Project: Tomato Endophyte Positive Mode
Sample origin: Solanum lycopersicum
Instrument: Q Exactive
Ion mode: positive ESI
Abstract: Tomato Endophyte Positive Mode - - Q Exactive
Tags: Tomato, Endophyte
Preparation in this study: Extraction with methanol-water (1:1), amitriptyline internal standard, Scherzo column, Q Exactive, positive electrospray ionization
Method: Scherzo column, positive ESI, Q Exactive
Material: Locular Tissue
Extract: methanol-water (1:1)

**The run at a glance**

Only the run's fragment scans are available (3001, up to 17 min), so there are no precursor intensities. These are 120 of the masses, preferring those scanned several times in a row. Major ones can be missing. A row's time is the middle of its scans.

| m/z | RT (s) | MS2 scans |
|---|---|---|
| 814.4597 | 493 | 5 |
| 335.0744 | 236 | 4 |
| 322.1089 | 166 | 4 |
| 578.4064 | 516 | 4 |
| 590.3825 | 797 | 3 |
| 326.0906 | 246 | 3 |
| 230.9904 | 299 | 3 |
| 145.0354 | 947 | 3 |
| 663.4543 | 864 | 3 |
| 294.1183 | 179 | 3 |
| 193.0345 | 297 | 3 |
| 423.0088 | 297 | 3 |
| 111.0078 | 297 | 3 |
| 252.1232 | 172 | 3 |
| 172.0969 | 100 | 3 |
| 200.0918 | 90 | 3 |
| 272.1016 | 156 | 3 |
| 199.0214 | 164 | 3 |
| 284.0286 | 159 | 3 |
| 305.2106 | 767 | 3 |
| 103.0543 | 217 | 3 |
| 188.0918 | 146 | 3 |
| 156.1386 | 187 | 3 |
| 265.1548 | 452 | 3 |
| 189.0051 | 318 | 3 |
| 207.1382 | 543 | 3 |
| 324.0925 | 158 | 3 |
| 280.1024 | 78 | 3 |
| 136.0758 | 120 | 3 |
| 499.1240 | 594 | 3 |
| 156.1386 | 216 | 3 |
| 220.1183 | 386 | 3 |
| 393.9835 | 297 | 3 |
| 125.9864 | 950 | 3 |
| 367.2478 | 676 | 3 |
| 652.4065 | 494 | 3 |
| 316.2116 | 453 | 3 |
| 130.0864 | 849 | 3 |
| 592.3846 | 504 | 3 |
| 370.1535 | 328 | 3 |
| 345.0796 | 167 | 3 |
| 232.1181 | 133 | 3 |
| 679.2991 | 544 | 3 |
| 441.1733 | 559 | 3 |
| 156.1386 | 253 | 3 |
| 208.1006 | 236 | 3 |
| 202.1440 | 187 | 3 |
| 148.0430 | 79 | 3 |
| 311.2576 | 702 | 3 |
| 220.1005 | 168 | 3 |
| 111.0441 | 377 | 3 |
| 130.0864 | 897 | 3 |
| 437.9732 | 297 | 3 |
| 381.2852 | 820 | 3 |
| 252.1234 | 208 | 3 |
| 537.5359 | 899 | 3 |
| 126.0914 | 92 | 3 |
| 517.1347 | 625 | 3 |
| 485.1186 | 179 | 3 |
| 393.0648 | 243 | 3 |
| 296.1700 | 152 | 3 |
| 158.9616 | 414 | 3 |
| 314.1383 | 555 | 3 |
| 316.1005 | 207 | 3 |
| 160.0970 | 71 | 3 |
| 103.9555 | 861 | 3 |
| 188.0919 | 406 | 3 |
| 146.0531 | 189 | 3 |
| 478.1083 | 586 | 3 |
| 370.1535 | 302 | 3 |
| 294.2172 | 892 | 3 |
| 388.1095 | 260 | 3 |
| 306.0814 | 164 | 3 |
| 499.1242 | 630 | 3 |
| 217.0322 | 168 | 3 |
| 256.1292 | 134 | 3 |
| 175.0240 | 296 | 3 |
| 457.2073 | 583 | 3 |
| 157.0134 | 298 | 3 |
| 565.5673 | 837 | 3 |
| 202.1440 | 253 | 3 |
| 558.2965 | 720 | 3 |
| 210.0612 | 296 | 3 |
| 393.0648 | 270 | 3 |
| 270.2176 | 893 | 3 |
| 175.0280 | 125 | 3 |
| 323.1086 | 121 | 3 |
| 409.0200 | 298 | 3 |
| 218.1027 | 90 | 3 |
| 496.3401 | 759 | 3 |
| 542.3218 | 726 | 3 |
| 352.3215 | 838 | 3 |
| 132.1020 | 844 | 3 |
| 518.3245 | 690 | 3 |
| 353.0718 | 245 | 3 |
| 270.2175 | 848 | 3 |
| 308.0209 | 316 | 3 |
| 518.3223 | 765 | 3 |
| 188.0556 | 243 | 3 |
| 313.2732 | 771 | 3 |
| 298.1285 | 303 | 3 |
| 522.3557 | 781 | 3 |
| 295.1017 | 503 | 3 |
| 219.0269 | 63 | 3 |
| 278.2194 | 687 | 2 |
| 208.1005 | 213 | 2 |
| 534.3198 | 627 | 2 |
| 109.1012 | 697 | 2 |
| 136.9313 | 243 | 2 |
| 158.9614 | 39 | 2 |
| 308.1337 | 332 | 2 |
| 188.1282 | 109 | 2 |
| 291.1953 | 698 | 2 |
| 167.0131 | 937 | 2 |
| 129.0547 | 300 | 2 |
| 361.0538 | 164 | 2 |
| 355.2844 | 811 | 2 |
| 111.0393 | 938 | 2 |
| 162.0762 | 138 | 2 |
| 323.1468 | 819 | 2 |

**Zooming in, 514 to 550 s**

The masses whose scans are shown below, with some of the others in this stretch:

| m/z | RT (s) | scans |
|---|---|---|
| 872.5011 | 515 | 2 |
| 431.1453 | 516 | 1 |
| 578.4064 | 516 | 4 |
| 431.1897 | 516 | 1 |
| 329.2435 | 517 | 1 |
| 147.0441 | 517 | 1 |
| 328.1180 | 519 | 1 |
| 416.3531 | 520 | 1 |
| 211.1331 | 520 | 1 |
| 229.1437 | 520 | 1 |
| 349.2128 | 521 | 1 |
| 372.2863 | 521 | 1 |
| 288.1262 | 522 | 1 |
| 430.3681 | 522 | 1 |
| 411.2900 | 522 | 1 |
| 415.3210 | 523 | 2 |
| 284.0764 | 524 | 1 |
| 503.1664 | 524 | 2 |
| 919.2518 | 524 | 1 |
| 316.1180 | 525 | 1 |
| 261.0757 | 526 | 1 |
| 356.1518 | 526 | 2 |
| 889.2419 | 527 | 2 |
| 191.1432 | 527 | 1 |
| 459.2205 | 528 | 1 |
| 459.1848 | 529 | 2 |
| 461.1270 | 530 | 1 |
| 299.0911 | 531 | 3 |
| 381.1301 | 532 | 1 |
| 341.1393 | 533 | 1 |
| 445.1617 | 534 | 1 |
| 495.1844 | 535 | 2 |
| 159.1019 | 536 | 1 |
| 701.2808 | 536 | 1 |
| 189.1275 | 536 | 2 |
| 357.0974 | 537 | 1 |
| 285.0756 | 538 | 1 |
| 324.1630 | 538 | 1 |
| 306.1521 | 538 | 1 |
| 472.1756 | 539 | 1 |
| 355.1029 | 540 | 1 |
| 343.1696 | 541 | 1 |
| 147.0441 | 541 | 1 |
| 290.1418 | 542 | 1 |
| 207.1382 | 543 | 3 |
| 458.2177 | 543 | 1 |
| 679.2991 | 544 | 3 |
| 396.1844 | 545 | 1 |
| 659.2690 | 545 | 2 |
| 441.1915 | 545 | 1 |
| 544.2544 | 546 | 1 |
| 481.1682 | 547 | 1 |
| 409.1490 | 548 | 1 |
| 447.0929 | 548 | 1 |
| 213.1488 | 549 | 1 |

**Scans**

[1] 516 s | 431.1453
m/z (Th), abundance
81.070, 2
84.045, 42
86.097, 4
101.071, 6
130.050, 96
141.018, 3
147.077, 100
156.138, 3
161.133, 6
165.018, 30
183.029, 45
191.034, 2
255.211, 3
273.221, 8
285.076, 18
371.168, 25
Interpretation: C21H23N2O8+; most likely C21H22N2O8 as [M+H]+. No structure assigned.
Peak assignments: 285.076 = C16H13O5+; 183.029 = C8H7O5+; 165.018 = C8H5O4+; 161.133 = C12H17+; 147.077 = C5H11N2O3+; 130.050 = C5H8NO3+; 101.071 = C4H9N2O+; 84.045 = C4H6NO+

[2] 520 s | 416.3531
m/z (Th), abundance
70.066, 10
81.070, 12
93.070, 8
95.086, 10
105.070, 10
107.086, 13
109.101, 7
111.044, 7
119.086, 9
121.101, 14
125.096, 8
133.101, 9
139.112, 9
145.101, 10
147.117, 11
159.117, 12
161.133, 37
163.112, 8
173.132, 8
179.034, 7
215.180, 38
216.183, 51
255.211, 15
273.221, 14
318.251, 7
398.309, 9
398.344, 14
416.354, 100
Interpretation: The ion is C27H46NO2+.
Peak assignments: 416.354 = C27H46NO2+ (precursor); 273.221 = C19H29O+; 255.211 = C19H27+; 215.180 = C16H23+; 173.132 = C13H17+; 163.112 = C11H15O+; 161.133 = C12H17+; 159.117 = C12H15+; 147.117 = C11H15+; 145.101 = C11H13+; 139.112 = C9H15O+; 133.101 = C10H13+; 125.096 = C8H13O+; 121.101 = C9H13+; 119.086 = C9H11+; 111.044 = C6H7O2+; 109.101 = C8H13+; 107.086 = C8H11+; 105.070 = C8H9+; 95.086 = C7H11+; 93.070 = C7H9+; 81.070 = C6H9+; 70.066 = C4H8N+

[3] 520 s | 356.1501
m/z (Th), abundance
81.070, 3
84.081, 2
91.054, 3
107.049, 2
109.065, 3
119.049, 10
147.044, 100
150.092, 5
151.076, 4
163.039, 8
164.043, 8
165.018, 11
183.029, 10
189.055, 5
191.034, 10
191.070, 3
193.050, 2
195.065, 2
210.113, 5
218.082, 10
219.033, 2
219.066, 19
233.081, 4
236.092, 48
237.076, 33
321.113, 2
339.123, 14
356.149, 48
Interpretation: The ion is C20H22NO5+.
Peak assignments: 356.149 = C20H22NO5+ (precursor); 339.123 = C20H19O5+ (NH3 lost); 237.076 = C12H13O5+; 236.092 = C12H14NO4+; 219.066 = C12H11O4+; 218.082 = C12H12NO3+; 210.113 = C11H16NO3+; 191.034 = C10H7O4+; 189.055 = C11H9O3+; 183.029 = C8H7O5+; 165.018 = C8H5O4+; 163.039 = C9H7O3+; 150.092 = C9H12NO+; 147.044 = C9H7O2+; 119.049 = C8H7O+

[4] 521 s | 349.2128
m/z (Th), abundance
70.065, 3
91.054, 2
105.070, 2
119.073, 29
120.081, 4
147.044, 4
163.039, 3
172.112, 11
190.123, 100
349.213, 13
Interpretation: C19H29N2O4+; most likely C19H28N2O4 as [M+H]+. No structure assigned. Class: Carboxylic acids and derivatives.
Chance of each structure for C19H28N2O4 [M+H]+: CC(=O)C(C)NC(Cc1ccccc1)C(=O)NC(CC(C)C)C(=O)O (in silico), p=13%; other, p=87%
Peak assignments: 349.213 = C19H29N2O4+ (precursor); 190.123 = C12H16NO+; 172.112 = C12H14N+; 147.044 = C9H7O2+; 119.073 = C8H9N+•

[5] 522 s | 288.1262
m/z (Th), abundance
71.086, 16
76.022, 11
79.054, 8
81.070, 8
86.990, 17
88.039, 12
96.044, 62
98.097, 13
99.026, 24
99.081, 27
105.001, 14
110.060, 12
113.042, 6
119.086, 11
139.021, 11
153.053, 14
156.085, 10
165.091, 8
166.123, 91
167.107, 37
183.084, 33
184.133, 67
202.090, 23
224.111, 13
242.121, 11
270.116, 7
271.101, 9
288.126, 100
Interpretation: The ion is C13H22NO4S+. Class: Carboxylic acids and derivatives.
Peak assignments: 288.126 = C13H22NO4S+ (precursor); 271.101 = C13H19O4S+ (NH3 lost); 270.116 = C13H20NO3S+ (H2O lost); 242.121 = C12H20NO2S+ (CH2O2 lost); 224.111 = C12H18NOS+ (CH2O2 + H2O lost); 202.090 = C9H16NO2S+ (C4H6O2 lost); 184.133 = C10H18NO2+; 183.084 = C10H15OS+; 167.107 = C10H15O2+; 166.123 = C10H16NO+; 165.091 = C10H13O2+; 156.085 = C8H14NS+; 139.021 = C7H7OS+; 119.086 = C9H11+; 113.042 = C6H9S+; 110.060 = C6H8NO+; 105.001 = C3H5O2S+; 99.081 = C6H11O+; 99.026 = C5H7S+; 98.097 = C6H12N+; 96.044 = C5H6NO+; 88.039 = C3H6NO2+; 86.990 = C3H3OS+; 81.070 = C6H9+; 79.054 = C6H7+; 76.022 = C2H6NS+; 71.086 = C5H11+

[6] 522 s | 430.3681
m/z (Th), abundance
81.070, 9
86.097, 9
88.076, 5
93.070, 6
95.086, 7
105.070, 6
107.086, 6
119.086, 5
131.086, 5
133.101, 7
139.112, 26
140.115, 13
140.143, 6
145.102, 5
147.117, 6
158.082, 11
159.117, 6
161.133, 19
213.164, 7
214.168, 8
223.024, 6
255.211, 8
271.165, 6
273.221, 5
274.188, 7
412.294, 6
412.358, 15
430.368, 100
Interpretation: C28H48NO2+; most likely C28H47NO2 as [M+H]+. No structure assigned. Class: Steroids and steroid derivatives.
Chance of each structure for C28H47NO2 [M+H]+: 28-Methylspirosolan-3-ol, CC1CCC2(OC3CC4C5CCC6CC(O)CCC6(C)C5CCC4(C)C3C2C)N(C)C1, p=11%; COC1CCC2(C)C(CCC3C2CCC2(C)C3CC3OC4(CCC(C)CN4)C(C)C32)C1, p=7%; CCC1C2C(CC3C4CCC5CC(O)CCC5(C)C4CCC32C)OC12CCC(C)CN2, p=4%; other, p=78%
Peak assignments: 430.368 = C28H48NO2+ (precursor); 412.358 = C28H46NO+ (H2O lost); 273.221 = C19H29O+; 255.211 = C19H27+; 213.164 = C16H21+; 161.133 = C12H17+; 159.117 = C12H15+; 147.117 = C11H15+; 145.102 = C11H13+; 140.143 = C9H18N+; 139.112 = C9H15O+; 133.101 = C10H13+; 131.086 = C10H11+; 119.086 = C9H11+; 107.086 = C8H11+; 105.070 = C8H9+; 95.086 = C7H11+; 93.070 = C7H9+; 88.076 = C4H10NO+; 86.097 = C5H12N+; 81.070 = C6H9+

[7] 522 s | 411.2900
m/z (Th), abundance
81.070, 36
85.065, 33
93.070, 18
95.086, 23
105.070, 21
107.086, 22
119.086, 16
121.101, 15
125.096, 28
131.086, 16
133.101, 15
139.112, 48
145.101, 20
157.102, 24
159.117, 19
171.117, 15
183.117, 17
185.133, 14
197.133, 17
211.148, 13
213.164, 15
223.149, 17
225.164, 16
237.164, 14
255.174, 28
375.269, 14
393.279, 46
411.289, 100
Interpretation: The ion is C27H39O3+.
Peak assignments: 411.289 = C27H39O3+ (precursor); 393.279 = C27H37O2+ (H2O lost); 375.269 = C27H35O+ (2 H2O lost); 255.174 = C18H23O+; 237.164 = C18H21+; 225.164 = C17H21+; 223.149 = C17H19+; 213.164 = C16H21+; 211.148 = C16H19+; 197.133 = C15H17+; 185.133 = C14H17+; 183.117 = C14H15+; 171.117 = C13H15+; 159.117 = C12H15+; 157.102 = C12H13+; 145.101 = C11H13+; 139.112 = C9H15O+; 133.101 = C10H13+; 131.086 = C10H11+; 125.096 = C8H13O+; 121.101 = C9H13+; 119.086 = C9H11+; 107.086 = C8H11+; 105.070 = C8H9+; 95.086 = C7H11+; 93.070 = C7H9+; 85.065 = C5H9O+; 81.070 = C6H9+

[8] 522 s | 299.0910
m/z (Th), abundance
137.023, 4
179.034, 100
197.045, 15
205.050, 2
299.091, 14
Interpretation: Best ion formula, uncertain: C17H15O5+.
Peak assignments: 299.091 = C17H15O5+ (precursor); 197.045 = C9H9O5+; 179.034 = C9H7O4+

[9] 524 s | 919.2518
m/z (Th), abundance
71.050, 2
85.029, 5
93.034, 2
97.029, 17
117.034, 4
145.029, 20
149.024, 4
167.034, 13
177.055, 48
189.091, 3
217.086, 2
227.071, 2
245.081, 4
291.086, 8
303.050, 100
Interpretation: The ion is C42H47O23+. Class: Flavonoids.
Peak assignments: 303.050 = C15H11O7+; 291.086 = C15H15O6+; 245.081 = C14H13O4+; 177.055 = C10H9O3+; 167.034 = C8H7O4+; 145.029 = C9H5O2+; 97.029 = C5H5O2+; 85.029 = C4H5O2+

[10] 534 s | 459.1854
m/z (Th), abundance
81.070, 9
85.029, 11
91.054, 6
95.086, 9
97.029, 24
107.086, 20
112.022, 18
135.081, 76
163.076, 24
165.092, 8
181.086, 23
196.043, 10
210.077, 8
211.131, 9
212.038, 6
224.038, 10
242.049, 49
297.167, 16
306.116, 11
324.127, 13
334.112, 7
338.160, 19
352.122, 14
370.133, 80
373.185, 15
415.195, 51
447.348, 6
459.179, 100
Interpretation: Precursor loses CO2 to 415.195, C3H2O3 to 373.185, C12H20O10 to 135.081. Fragments with one fitting formula: 165.092 C10H13O2+, 135.081 C9H11O+, 107.086 C8H11+, 97.029 C5H5O2+, 95.086 C7H11+, 91.054 C7H7+, 85.029 C4H5O2+, 81.070 C6H9+. Formula: undetermined. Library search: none.

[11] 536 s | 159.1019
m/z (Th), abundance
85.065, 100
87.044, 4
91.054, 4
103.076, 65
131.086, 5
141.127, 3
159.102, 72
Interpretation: C8H15O3+; most likely C8H14O3 as [M+H]+. No structure assigned.
Chance of each structure for C8H14O3 [M+H]+: oxolan-2-ylmethyl propanoate, CCC(=O)OCC1CCCO1, p=41%; 3-oxopropyl 3-methylbutanoate, CC(C)CC(=O)OCCC=O, p=4%; other, p=55%
Peak assignments: 159.102 = C8H15O3+ (precursor); 103.076 = C5H11O2+ (C3H4O lost); 87.044 = C4H7O2+ (C4H8O lost); 85.065 = C5H9O+ (C3H6O2 lost)

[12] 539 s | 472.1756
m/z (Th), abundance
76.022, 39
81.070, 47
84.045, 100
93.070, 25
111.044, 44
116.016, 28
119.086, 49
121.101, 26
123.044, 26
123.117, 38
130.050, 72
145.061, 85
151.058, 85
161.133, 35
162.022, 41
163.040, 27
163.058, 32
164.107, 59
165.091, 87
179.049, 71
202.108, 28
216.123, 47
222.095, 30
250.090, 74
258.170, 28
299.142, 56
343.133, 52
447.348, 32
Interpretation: Precursor loses C5H7NO3 to 343.133. Fragments with one fitting formula: 164.107 C10H14NO+, 161.133 C12H17+, 145.061 C5H9N2O3+, 130.050 C5H8NO3+, 123.117 C9H15+, 123.044 C7H7O2+, 121.101 C9H13+, 119.086 C9H11+, 111.044 C6H7O2+, 93.070 C7H9+, 84.045 C4H6NO+, 81.070 C6H9+. Possible markers: 84.045 (glutamate or glutamine fragment). Tentative formulas, best first: C20H30N3O8S+ 0.30. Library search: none.

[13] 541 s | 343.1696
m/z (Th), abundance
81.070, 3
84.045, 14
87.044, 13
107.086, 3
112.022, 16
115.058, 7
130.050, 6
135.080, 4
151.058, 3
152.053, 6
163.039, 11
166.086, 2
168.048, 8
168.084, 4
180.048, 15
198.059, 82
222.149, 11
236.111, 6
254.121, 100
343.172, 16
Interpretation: Fragments with one fitting formula: 130.050 C5H8NO3+, 87.044 C4H7O2+, 84.045 C4H6NO+. Tentative formulas, best first: C16H27N2O4S+ 0.16. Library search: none.

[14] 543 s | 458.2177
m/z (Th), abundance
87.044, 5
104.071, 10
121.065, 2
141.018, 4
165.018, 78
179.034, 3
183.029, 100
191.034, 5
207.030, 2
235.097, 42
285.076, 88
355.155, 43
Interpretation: Best ion formula, uncertain: C25H32NO7+.
Peak assignments: 355.155 = C21H23O5+; 285.076 = C16H13O5+; 235.097 = C13H15O4+; 191.034 = C10H7O4+; 183.029 = C8H7O5+; 165.018 = C8H5O4+; 141.018 = C6H5O4+; 104.071 = C4H10NO2+; 87.044 = C4H7O2+

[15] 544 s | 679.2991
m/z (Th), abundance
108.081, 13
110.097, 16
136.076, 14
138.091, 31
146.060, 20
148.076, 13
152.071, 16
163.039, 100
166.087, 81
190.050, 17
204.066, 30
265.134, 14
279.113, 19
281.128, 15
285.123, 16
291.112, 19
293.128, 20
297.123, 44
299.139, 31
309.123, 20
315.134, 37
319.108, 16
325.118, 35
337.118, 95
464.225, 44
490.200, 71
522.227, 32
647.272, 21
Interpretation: Tentatively Hv-NCC-1, COC(=O)C1C(=O)c2c([nH]c(Cc3[nH]c(C=O)c(C)c3CCO)c2C)C1c1[nH]c(CC2NC(=O)C(C(O)CO)=C2C)c(C)c1CCC(=O)O (C35H42N4O10, [M+H]+). Class: Tetrapyrroles and derivatives.
Chance of each structure for C35H42N4O10 [M+H]+: Hv-NCC-1, COC(=O)C1C(=O)c2c([nH]c(Cc3[nH]c(C=O)c(C)c3CCO)c2C)C1c1[nH]c(CC2NC(=O)C(C(O)CO)=C2C)c(C)c1CCC(=O)O, p=58%; other, p=42%
Peak assignments: 647.272 = C34H39N4O9+ (CH4O lost); 522.227 = C33H32NO5+; 464.225 = C19H34N3O10+; 337.118 = C19H17N2O4+; 325.118 = C18H17N2O4+; 319.108 = C19H15N2O3+; 315.134 = C17H19N2O4+; 309.123 = C18H17N2O3+; 299.139 = C17H19N2O3+; 297.123 = C17H17N2O3+; 293.128 = C18H17N2O2+; 291.112 = C18H15N2O2+; 285.123 = C16H17N2O3+; 281.128 = C17H17N2O2+; 279.113 = C17H15N2O2+; 265.134 = C17H17N2O+; 204.066 = C11H10NO3+; 190.050 = C10H8NO3+; 166.087 = C9H12NO2+; 163.039 = C9H7O3+; 152.071 = C8H10NO2+; 148.076 = C9H10NO+; 146.060 = C9H8NO+; 138.091 = C8H12NO+; 136.076 = C8H10NO+; 110.097 = C7H12N+; 108.081 = C7H10N+

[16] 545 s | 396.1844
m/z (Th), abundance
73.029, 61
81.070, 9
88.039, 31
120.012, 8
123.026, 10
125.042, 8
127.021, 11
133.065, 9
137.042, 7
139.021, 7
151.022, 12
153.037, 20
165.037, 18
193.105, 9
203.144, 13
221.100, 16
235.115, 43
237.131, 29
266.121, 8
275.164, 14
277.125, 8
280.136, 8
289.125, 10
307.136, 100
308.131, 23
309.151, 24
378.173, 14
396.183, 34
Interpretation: [M+H]+ of C20H29NO5S; a weak lead is latrunculin B, CC1=CC(=O)OC2CC(CCC(C)C=CCC1)OC(O)(C1CSC(=O)N1)C2 or something close to it. A better scan would help confirm this.
Chance of each structure for C20H29NO5S [M+H]+: latrunculin B, CC1=CC(=O)OC2CC(CCC(C)C=CCC1)OC(O)(C1CSC(=O)N1)C2, p=32%; other, p=68%
Peak assignments: 396.183 = C20H30NO5S+ (precursor); 378.173 = C20H28NO4S+ (H2O lost); 309.151 = C17H25O3S+ (C3H5NO2 lost); 308.131 = C16H22NO3S+ (C4H8O2 lost); 307.136 = C17H23O3S+ (C3H7NO2 lost); 289.125 = C17H21O2S+; 280.136 = C15H22NO2S+; 277.125 = C16H21O2S+; 275.164 = C17H23O3+; 266.121 = C14H20NO2S+; 237.131 = C14H21OS+; 235.115 = C14H19OS+; 221.100 = C13H17OS+; 203.144 = C14H19O+; 193.105 = C12H17S+; 165.037 = C9H9OS+; 153.037 = C8H9OS+; 151.022 = C8H7OS+; 139.021 = C7H7OS+; 137.042 = C8H9S+; 133.065 = C9H9O+; 127.021 = C6H7OS+; 125.042 = C7H9S+; 123.026 = C7H7S+; 120.012 = C3H6NO2S+; 88.039 = C3H6NO2+; 81.070 = C6H9+; 73.029 = C3H5O2+

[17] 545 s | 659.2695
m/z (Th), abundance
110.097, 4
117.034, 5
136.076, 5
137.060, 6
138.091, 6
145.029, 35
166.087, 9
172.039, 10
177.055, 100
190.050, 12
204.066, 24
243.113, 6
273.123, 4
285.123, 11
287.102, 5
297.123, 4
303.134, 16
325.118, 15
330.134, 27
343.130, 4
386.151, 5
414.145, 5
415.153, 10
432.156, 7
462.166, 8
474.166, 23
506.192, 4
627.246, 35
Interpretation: Best ion formula, uncertain: C35H39N4O9+. A better scan would help confirm this.
Peak assignments: 627.246 = C34H35N4O8+ (CH4O lost); 506.192 = C27H28N3O7+; 474.166 = C26H24N3O6+; 462.166 = C25H24N3O6+; 432.156 = C24H22N3O5+; 414.145 = C24H20N3O4+; 386.151 = C23H20N3O3+; 343.130 = C18H19N2O5+; 330.134 = C18H20NO5+; 325.118 = C18H17N2O4+; 303.134 = C16H19N2O4+; 297.123 = C17H17N2O3+; 287.102 = C15H15N2O4+; 285.123 = C16H17N2O3+; 273.123 = C15H17N2O3+; 243.113 = C14H15N2O2+; 204.066 = C11H10NO3+; 190.050 = C10H8NO3+; 177.055 = C10H9O3+; 172.039 = C10H6NO2+; 166.087 = C9H12NO2+; 145.029 = C9H5O2+; 138.091 = C8H12NO+; 137.060 = C8H9O2+; 136.076 = C8H10NO+; 117.034 = C8H5O+; 110.097 = C7H12N+

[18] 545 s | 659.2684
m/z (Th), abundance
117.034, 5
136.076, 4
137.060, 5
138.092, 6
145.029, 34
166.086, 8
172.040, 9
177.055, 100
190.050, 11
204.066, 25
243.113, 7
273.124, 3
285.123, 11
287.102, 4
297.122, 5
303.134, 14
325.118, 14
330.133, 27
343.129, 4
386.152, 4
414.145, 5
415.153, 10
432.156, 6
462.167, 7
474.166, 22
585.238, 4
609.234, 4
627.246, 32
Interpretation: Fragments with one fitting formula: 138.092 C8H12NO+. Formula: undetermined. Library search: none. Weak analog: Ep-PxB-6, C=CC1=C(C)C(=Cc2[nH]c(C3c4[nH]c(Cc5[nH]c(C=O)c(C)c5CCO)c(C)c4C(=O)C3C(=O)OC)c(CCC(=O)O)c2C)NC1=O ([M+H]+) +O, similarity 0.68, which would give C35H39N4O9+.

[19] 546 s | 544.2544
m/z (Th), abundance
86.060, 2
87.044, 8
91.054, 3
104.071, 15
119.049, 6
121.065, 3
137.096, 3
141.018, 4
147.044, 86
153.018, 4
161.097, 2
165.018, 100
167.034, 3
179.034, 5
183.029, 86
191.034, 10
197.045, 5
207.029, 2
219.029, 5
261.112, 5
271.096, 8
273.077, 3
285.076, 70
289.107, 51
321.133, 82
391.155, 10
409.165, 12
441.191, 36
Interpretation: Best ion formula, uncertain: C29H38NO9+.
Peak assignments: 441.191 = C25H29O7+; 409.165 = C24H25O6+; 321.133 = C17H21O6+; 289.107 = C16H17O5+; 285.076 = C16H13O5+; 271.096 = C16H15O4+; 261.112 = C15H17O4+; 219.029 = C11H7O5+; 197.045 = C9H9O5+; 191.034 = C10H7O4+; 183.029 = C8H7O5+; 179.034 = C9H7O4+; 165.018 = C8H5O4+; 153.018 = C7H5O4+; 147.044 = C9H7O2+; 141.018 = C6H5O4+; 119.049 = C8H7O+; 104.071 = C4H10NO2+; 87.044 = C4H7O2+

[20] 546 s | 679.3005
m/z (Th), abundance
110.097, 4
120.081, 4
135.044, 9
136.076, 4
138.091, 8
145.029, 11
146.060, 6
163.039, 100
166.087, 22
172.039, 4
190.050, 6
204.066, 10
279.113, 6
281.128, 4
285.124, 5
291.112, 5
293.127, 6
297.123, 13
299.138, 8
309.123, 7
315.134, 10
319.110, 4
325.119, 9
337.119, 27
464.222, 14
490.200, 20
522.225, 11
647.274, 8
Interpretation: Tentatively Hv-NCC-1, COC(=O)C1C(=O)c2c([nH]c(Cc3[nH]c(C=O)c(C)c3CCO)c2C)C1c1[nH]c(CC2NC(=O)C(C(O)CO)=C2C)c(C)c1CCC(=O)O (C35H42N4O10, [M+H]+). Class: Tetrapyrroles and derivatives.
Chance of each structure for C35H42N4O10 [M+H]+: Hv-NCC-1, COC(=O)C1C(=O)c2c([nH]c(Cc3[nH]c(C=O)c(C)c3CCO)c2C)C1c1[nH]c(CC2NC(=O)C(C(O)CO)=C2C)c(C)c1CCC(=O)O, p=57%; other, p=43%
Peak assignments: 647.274 = C34H39N4O9+ (CH4O lost); 522.225 = C28H32N3O7+; 464.222 = C31H30NO3+; 337.119 = C19H17N2O4+; 325.119 = C18H17N2O4+; 319.110 = C7H19N4O10+; 315.134 = C17H19N2O4+; 309.123 = C18H17N2O3+; 299.138 = C17H19N2O3+; 297.123 = C17H17N2O3+; 285.124 = C16H17N2O3+; 281.128 = C17H17N2O2+; 279.113 = C17H15N2O2+; 204.066 = C11H10NO3+; 190.050 = C10H8NO3+; 172.039 = C10H6NO2+; 166.087 = C9H12NO2+; 163.039 = C9H7O3+; 146.060 = C9H8NO+; 145.029 = C9H5O2+; 138.091 = C8H12NO+; 136.076 = C8H10NO+; 135.044 = C8H7O2+; 110.097 = C7H12N+

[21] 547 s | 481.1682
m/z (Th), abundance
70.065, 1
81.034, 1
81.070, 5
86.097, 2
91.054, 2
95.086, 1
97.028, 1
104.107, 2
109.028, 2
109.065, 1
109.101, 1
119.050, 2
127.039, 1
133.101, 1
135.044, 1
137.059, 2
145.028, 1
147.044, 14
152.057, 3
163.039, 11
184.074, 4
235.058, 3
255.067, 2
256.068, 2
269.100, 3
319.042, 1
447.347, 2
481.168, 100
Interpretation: Fragments with one fitting formula: 133.101 C10H13+, 109.101 C8H13+, 109.028 C6H5O2+, 104.107 C5H14NO+, 95.086 C7H11+, 91.054 C7H7+, 86.097 C5H12N+, 81.070 C6H9+, 81.034 C5H5O+. Formula: undetermined. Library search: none.

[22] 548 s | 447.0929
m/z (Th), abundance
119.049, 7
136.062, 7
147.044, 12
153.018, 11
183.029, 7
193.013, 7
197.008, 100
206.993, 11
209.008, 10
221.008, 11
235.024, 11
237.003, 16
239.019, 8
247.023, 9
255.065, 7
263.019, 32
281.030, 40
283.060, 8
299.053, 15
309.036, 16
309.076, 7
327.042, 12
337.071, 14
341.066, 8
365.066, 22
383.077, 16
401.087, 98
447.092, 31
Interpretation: C21H19O11+; most likely C21H18O11 as [M+H]+. No structure assigned.
Peak assignments: 447.092 = C21H19O11+ (precursor); 401.087 = C20H17O9+ (CH2O2 lost); 383.077 = C20H15O8+ (CH2O2 + H2O lost); 365.066 = C20H13O7+; 341.066 = C18H13O7+; 337.071 = C19H13O6+; 309.076 = C18H13O5+; 283.060 = C16H11O5+; 281.030 = C12H9O8+; 263.019 = C12H7O7+; 255.065 = C15H11O4+; 247.023 = C12H7O6+; 239.019 = C10H7O7+; 235.024 = C11H7O6+; 209.008 = C9H5O6+; 197.008 = C8H5O6+; 193.013 = C9H5O5+; 183.029 = C8H7O5+; 153.018 = C7H5O4+; 147.044 = C9H7O2+; 119.049 = C8H7O+

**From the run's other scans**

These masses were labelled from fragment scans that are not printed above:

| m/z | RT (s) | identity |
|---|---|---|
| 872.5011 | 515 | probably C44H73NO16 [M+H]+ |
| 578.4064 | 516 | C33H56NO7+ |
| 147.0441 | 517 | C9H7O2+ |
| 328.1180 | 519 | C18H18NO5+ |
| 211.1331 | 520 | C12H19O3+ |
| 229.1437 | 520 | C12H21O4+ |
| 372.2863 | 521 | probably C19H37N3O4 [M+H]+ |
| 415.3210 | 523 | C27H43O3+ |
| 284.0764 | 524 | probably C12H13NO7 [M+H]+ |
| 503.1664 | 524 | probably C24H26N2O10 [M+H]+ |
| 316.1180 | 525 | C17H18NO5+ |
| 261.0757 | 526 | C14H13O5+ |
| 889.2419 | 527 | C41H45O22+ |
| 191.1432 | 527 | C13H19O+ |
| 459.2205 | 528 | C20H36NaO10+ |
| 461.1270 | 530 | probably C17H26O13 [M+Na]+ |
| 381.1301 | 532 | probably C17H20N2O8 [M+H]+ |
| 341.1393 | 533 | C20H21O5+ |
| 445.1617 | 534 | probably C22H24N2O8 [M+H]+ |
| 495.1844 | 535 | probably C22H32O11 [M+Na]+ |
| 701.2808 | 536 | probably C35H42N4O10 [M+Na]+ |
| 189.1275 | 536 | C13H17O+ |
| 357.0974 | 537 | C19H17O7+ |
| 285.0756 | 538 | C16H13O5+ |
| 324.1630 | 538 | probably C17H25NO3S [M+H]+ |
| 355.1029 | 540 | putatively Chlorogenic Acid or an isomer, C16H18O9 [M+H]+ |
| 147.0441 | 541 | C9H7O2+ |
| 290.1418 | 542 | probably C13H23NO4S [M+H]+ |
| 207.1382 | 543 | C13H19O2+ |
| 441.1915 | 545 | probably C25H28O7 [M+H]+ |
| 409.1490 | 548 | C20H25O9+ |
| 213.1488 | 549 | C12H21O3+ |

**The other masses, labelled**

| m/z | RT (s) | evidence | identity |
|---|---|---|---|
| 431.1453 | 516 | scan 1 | probably C21H22N2O8 [M+H]+ |
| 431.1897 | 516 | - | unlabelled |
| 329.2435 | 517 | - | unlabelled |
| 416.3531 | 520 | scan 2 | C27H46NO2+ |
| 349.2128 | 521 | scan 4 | probably C19H28N2O4 [M+H]+ |
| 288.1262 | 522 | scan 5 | C13H22NO4S+ |
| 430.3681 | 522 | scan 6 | probably C28H47NO2 [M+H]+ |
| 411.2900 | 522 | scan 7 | C27H39O3+ |
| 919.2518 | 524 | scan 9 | C42H47O23+ |
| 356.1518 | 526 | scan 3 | C20H22NO5+ |
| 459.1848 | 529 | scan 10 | unlabelled |
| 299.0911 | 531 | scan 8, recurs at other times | tentatively C17H15O5+ (perhaps background, or a peak's tail) |
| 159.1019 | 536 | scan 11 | probably C8H14O3 [M+H]+ |
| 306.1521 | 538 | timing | probably [M+H-H2O]+ of the molecule that gives 324.1630 (C17H25NO3S) |
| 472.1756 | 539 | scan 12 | unlabelled |
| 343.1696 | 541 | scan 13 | unlabelled |
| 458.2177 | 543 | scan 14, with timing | probably [M+NH4]+ of the molecule that gives 441.1915 (C25H28O7) |
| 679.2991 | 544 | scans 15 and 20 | tentatively Hv-NCC-1, C35H42N4O10 [M+H]+ |
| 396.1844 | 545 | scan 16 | tentatively latrunculin B or an isomer, C20H29NO5S [M+H]+ |
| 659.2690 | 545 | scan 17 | tentatively C35H39N4O9+ |
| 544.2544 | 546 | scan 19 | tentatively C29H38NO9+ |
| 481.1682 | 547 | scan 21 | unlabelled |
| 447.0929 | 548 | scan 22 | probably C21H18O11 [M+H]+ |

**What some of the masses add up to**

- At 538 s, 2 masses probably come from one molecule, C17H25NO3S: 324.1630 [M+H]+ and 306.1521 [M+H-H2O]+.
- At 545 s, 2 masses probably come from one molecule, C25H28O7: 441.1915 [M+H]+ and 458.2177 [M+NH4]+.